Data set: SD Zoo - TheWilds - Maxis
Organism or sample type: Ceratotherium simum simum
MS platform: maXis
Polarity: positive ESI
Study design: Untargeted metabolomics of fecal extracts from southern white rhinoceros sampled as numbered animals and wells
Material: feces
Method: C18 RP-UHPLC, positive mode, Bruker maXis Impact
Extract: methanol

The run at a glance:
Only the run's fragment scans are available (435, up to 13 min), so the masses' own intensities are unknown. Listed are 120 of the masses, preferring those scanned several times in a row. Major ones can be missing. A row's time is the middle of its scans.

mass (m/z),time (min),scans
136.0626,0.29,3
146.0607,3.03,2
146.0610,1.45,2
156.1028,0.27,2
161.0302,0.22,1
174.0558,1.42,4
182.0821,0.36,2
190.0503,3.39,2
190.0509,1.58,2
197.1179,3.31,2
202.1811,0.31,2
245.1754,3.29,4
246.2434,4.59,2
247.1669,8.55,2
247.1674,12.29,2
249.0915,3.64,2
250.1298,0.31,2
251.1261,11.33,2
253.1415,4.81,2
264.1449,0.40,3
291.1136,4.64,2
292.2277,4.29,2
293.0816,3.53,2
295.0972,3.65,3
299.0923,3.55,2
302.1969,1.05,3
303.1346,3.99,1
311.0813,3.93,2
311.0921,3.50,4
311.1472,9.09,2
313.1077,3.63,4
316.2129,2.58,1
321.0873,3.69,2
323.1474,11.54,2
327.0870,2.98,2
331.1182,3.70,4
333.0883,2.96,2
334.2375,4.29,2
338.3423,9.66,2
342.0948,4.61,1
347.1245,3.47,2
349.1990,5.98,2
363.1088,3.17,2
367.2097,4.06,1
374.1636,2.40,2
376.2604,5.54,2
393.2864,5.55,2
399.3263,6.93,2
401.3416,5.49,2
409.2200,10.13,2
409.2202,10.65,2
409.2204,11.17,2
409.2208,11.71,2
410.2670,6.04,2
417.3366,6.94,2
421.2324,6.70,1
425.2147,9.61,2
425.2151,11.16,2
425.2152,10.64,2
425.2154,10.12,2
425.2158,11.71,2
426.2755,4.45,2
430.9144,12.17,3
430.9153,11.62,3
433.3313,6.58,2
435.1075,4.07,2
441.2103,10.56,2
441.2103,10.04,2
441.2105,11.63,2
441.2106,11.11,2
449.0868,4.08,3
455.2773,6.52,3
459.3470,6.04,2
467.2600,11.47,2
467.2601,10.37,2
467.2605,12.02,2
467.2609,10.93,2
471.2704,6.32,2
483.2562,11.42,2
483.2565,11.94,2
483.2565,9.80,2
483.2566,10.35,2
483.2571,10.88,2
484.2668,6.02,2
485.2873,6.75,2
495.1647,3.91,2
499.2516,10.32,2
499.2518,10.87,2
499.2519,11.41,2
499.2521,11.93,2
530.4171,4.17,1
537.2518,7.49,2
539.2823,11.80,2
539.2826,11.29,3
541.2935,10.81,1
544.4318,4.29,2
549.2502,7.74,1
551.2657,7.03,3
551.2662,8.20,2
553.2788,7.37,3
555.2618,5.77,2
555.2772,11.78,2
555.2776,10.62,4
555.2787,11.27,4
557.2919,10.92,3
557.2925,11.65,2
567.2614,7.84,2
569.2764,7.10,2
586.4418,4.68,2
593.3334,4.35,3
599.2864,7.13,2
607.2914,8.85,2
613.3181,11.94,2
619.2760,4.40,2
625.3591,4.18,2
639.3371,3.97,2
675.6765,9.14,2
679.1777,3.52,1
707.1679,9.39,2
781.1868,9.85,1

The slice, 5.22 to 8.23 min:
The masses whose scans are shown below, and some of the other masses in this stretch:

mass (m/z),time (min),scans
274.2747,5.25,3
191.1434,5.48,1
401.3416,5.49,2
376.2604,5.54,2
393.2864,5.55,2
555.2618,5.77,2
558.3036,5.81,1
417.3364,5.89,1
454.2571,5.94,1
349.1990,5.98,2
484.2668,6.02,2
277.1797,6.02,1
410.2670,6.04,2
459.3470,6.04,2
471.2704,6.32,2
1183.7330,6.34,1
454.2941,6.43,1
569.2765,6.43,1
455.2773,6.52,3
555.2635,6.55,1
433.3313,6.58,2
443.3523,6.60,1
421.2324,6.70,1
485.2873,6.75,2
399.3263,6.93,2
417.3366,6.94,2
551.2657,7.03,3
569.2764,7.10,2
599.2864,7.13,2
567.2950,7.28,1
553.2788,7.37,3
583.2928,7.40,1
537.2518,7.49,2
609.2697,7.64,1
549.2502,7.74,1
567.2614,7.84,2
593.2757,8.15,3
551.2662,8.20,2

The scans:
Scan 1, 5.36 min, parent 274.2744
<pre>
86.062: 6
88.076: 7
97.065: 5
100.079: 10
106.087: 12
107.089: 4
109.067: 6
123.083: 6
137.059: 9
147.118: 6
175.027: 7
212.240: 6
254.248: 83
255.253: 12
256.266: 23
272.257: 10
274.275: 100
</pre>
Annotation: Composition C16H36NO2+; not identified further.

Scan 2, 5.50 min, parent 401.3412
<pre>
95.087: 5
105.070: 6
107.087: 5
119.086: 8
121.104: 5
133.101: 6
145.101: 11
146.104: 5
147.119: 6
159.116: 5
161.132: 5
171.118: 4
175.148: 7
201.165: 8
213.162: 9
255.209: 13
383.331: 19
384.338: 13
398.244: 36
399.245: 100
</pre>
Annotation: Composition C27H45O2+; not identified further. Some main peaks are unassigned, so the spectrum may be mixed.

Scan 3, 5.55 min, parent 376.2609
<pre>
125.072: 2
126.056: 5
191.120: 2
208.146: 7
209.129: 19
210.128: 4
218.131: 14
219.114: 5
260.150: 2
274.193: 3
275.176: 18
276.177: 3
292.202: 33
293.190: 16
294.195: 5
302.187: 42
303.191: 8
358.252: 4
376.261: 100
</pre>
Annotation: Likely CC(C)(C)C(=O)Nc1cc(NC(=O)C(C)(C)C)cc(NC(=O)C(C)(C)C)c1 (C21H33N3O3, [M+H]+). Likely class: Benzene and substituted derivatives.
Annotated peaks:
  125.072 C6H9N2O+
  126.056 C6H8NO2+
  191.120 C11H15N2O+
  208.146 C11H18N3O+
  209.129 C11H17N2O2+
  218.131 C12H16N3O+
  219.114 C12H15N2O2+
  274.193 C16H24N3O+
  275.176 C16H23N2O2+ (piece *c1cc(NC(=O)C(C)(C)C)cc(NC(=O)C(C)(C)C)c1)
  292.202 C16H26N3O2+ (piece *Nc1cc(NC(=O)C(C)(C)C)cc(NC(=O)C(C)(C)C)c1)
  302.187 C17H24N3O2+
  358.252 C21H32N3O2+
  376.261 precursor
Structure candidates for C21H33N3O3 [M+H]+, most likely first:
  CC(C)(C)C(=O)Nc1cc(NC(=O)C(C)(C)C)cc(NC(=O)C(C)(C)C)c1: 0.71
  not listed: 0.29

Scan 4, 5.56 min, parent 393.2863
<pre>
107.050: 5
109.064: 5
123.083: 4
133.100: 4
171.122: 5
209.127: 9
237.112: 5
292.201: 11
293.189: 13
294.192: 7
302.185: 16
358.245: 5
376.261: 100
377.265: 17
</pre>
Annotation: Comes out with scan 3, and together they fit one molecule, C21H33N3O3, as [M+H]+ there and [M+NH4]+ here. [M+NH4]+ of C21H33N3O3; best candidate, uncertain: CC(C)(C)C(=O)Nc1cc(NC(=O)C(C)(C)C)cc(NC(=O)C(C)(C)C)c1. Likely class: Benzene and substituted derivatives.
Annotated peaks:
  107.050 C7H7O+
  133.100 C5H13N2O2+
  293.189 C16H25N2O3+
  376.261 C21H34N3O3+
Structure candidates for C21H33N3O3 [M+NH4]+, most likely first:
  CC(C)(C)C(=O)Nc1cc(NC(=O)C(C)(C)C)cc(NC(=O)C(C)(C)C)c1: 0.65
  N-[3,5-bis(2-methylbutanoylamino)phenyl]-2-methylbutanamide, CCC(C)C(=O)Nc1cc(NC(=O)C(C)CC)cc(NC(=O)C(C)CC)c1: 0.05
  not listed: 0.30

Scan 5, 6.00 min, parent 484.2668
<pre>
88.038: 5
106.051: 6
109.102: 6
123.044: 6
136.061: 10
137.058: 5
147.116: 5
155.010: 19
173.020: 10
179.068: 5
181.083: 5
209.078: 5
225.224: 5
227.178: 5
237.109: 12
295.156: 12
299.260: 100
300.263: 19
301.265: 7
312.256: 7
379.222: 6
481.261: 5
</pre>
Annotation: Likely the lipid LPS 15:0 (C21H42NO9P, [M+H]+).
Annotated peaks:
  106.051 C3H8NO3+
  109.102 C8H13+
  136.061 C4H10NO4+
  155.010 C3H8O5P+
  225.224 C15H29O+
  299.260 C18H35O3+
  312.256 C18H34NO3+

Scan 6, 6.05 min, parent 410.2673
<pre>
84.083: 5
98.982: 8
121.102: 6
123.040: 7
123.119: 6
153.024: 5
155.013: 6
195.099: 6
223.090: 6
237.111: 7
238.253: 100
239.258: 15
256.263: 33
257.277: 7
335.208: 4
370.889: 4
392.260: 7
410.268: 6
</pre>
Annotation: Likely the lipid LPE O-14:1 (C19H40NO6P, [M+H]+).
Annotated peaks:
  84.083 C5H10N+
  121.102 C9H13+
  238.253 C16H32N+
  256.263 C16H34NO+
  392.260 C19H39NO5P+
  410.268 precursor

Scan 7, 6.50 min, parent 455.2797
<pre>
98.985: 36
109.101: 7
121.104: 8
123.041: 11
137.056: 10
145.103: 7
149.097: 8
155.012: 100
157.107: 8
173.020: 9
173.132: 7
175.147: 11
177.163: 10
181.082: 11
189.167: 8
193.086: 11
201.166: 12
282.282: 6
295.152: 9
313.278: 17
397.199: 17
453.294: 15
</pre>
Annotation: Tentative composition C26H40NaO5+. This scan alone may not settle the call.
Annotated peaks:
  109.101 C8H13+
  145.103 C11H13+
  149.097 C10H13O+
  201.166 C15H21+
  295.152 C14H24NaO5+
  313.278 C19H37O3+
  397.199 C22H30NaO5+

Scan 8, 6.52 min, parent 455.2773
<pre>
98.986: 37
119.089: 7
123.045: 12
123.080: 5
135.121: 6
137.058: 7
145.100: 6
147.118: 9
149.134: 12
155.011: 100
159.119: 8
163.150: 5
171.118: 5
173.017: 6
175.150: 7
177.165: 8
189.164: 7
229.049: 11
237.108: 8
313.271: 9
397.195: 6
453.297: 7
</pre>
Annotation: Tentative composition C26H40NaO5+. This scan alone may not settle the call.
Annotated peaks:
  137.058 C6H10NaO2+
  147.118 C11H15+
  149.134 C11H17+
  159.119 C12H15+
  163.150 C12H19+
  171.118 C13H15+
  175.150 C13H19+
  177.165 C13H21+

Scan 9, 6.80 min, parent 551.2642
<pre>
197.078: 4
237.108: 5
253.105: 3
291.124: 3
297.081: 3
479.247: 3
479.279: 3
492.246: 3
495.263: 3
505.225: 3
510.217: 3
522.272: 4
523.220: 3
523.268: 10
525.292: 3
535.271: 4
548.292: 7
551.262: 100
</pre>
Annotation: Precursor loses CO to 523.268, C2H6O to 505.225.

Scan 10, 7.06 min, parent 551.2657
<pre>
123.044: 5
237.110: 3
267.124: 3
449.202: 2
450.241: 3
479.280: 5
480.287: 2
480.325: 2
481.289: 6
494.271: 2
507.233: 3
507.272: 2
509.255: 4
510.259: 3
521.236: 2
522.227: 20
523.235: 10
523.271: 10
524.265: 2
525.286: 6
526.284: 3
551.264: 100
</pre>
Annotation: Tentative composition C33H35N4O4+. Likely class: Tetrapyrroles and derivatives. This scan alone may not settle the call.
Annotated peaks:
  267.124 C15H15N4O+
  449.202 C28H25N4O2+
  479.280 C31H35N4O+
  507.233 C32H31N2O4+
  509.255 C31H33N4O3+
  523.235 C31H31N4O4+
  523.271 C32H35N4O3+
  551.264 precursor
Structure candidates for C33H34N4O4 [M+H]+, most likely first:
  CCCC1=C(C)c2cc3nc(cc4[nH]c(cc5[nH]c6c(c1n2)C(=O)OC(=O)c6c5C)C(CC)C4C)C(C(C)=O)=C3C: 0.12
  CCC1=C(C)C2=NC1=CC1=NC3=C(C(=O)OC(=O)C3=C1C)C1=NC(=CC3=NC(=C2)C(CC)=C3C)C(C)C1CCCO (in silico): 0.03
  not listed: 0.85

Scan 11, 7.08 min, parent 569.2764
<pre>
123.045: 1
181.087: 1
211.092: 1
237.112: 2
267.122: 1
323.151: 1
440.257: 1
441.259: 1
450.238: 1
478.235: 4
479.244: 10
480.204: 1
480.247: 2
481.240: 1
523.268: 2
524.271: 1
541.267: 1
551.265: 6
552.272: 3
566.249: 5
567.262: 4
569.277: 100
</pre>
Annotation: Tentative composition C33H37N4O5+. This scan alone may not settle the call.
Annotated peaks:
  181.087 C10H13O3+
  267.122 C14H19O5+
  323.151 C18H19N4O2+
  441.259 C29H33N2O2+
  450.238 C26H32N3O4+
  478.235 C27H32N3O5+
  523.268 C32H35N4O3+
  551.265 C33H35N4O4+
  569.277 precursor

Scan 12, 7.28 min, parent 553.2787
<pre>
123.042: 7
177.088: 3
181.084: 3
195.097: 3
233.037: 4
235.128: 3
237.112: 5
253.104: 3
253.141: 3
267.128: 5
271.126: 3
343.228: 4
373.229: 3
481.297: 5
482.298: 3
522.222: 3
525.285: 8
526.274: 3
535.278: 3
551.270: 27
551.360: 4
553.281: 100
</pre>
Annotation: Tentative composition C30H42NaO8+.

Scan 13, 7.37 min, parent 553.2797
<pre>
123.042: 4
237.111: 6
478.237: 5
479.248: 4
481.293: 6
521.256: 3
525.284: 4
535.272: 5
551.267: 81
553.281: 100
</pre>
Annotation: Ranked ion formulas (unconfirmed): C27H41N2O10+, score 0.09.

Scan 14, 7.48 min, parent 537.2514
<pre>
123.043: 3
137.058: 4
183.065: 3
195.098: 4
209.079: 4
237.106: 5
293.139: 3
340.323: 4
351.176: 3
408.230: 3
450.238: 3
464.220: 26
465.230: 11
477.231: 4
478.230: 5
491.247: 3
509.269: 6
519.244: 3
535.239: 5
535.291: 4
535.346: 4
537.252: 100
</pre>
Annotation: C32H33N4O4+; most likely C32H32N4O4 as [M+H]+. No structure assigned. This scan alone may not settle the call.
Annotated peaks:
  137.058 C3H9N2O4+
  464.220 C31H30NO3+
  465.230 C29H29N4O2+
  477.231 C30H29N4O2+
  491.247 C31H31N4O2+
  519.244 C32H31N4O3+
  537.252 precursor
Structure candidates for C32H32N4O4 [M+H]+, most likely first:
  C=Cc1c(C)c2cc3nc(cc4[nH]c(cc5nc(cc1[nH]2)C(C)=C5CC)c(C)c4C(=O)O)C(CCC(=O)O)=C3C: 0.08
  CCC1=C(C)C2=CC3=NC(=CC4=NC(=CC5=NC(=CC1=N2)C(C)=C5)C(C)=C4CCC(=O)O)C(CCC(=O)O)=C3C: 0.04
  not listed: 0.88

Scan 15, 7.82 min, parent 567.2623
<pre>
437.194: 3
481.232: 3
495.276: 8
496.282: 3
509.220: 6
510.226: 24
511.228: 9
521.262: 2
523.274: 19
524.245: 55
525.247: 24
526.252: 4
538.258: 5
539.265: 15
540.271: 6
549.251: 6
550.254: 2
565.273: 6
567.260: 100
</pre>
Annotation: Ranked ion formulas (unconfirmed): C33H40KN2O4+, score 0.12. Precursor loses H2O to 549.251, CO2 to 523.274.

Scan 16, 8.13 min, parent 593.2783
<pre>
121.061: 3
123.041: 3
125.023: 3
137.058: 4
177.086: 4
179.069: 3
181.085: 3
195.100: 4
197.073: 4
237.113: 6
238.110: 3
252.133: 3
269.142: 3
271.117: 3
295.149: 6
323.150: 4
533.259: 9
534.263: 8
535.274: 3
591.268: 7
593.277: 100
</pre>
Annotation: Tentative composition C32H42NaO9+. This scan alone may not settle the call.
Annotated peaks:
  137.058 C6H10NaO2+
  179.069 C8H12NaO3+
  181.085 C8H14NaO3+
  195.100 C9H16NaO3+
  269.142 C14H21O5+
  593.277 precursor

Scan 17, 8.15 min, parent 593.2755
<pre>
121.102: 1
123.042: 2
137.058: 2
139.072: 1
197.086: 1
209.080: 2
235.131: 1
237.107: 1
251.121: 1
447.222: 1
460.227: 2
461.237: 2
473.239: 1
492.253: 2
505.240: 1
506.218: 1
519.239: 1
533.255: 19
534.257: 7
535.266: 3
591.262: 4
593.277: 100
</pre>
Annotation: Tentative composition C32H42NaO9+.
Annotated peaks:
  121.102 C9H13+
  137.058 C6H10NaO2+
  139.072 C6H12NaO2+
  235.131 C12H20NaO3+
  447.222 C28H31O5+
  473.239 C30H33O5+
  533.255 C30H38NaO7+
  535.266 C30H40NaO7+
  593.277 precursor

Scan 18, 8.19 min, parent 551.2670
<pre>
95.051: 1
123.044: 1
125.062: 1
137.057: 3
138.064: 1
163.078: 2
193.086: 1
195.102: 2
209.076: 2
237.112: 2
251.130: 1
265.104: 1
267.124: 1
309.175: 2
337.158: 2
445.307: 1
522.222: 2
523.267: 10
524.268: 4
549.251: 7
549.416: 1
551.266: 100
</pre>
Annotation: Fragments with one fitting formula: 125.062 C7H9O2+, 95.051 C6H7O+.

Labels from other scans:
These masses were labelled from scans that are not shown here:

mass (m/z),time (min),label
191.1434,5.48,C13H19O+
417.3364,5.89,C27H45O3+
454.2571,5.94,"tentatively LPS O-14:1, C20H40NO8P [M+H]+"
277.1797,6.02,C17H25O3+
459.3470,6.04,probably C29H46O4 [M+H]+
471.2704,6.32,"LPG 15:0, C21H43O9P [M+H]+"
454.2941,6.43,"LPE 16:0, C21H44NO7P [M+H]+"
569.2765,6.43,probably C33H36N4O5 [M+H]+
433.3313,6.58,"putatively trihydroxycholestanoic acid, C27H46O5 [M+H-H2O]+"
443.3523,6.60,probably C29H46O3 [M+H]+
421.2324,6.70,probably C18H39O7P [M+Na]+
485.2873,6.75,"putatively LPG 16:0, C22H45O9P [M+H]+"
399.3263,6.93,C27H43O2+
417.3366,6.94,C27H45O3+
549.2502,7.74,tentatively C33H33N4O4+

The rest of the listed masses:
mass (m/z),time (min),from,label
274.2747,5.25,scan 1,probably C16H36NO2+
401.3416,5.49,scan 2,probably C27H45O2+ (the spectrum may be mixed)
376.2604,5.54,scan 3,"likely CC(C)(C)C(=O)Nc1cc(NC(=O)C(C)(C)C)cc(NC(=O)C(C)(C)C)c1, C21H33N3O3 [M+H]+, usually a lab contaminant"
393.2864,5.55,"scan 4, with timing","probably [M+NH4]+ of the molecule that gives 376.2604 (C21H33N3O3), usually a lab contaminant"
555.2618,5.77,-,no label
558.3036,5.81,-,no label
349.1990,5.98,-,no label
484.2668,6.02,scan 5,"likely LPS 15:0, C21H42NO9P [M+H]+"
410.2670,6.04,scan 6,"likely LPE O-14:1, C19H40NO6P [M+H]+"
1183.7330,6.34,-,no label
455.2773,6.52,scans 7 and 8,tentatively C26H40NaO5+
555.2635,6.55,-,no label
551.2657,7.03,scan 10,tentatively C33H35N4O4+
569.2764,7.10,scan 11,tentatively C33H37N4O5+
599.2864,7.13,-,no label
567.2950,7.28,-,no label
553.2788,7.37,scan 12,tentatively C30H42NaO8+
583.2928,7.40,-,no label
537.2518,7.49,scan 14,probably C32H32N4O4 [M+H]+
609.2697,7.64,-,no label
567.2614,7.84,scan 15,no label
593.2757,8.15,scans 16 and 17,tentatively C32H42NaO9+
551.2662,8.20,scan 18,no label

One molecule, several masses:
- At 5.54 min, 2 masses probably come from one molecule, likely CC(C)(C)C(=O)Nc1cc(NC(=O)C(C)(C)C)cc(NC(=O)C(C)(C)C)c1 (C21H33N3O3), usually a lab contaminant: 376.2604 [M+H]+ and 393.2864 [M+NH4]+.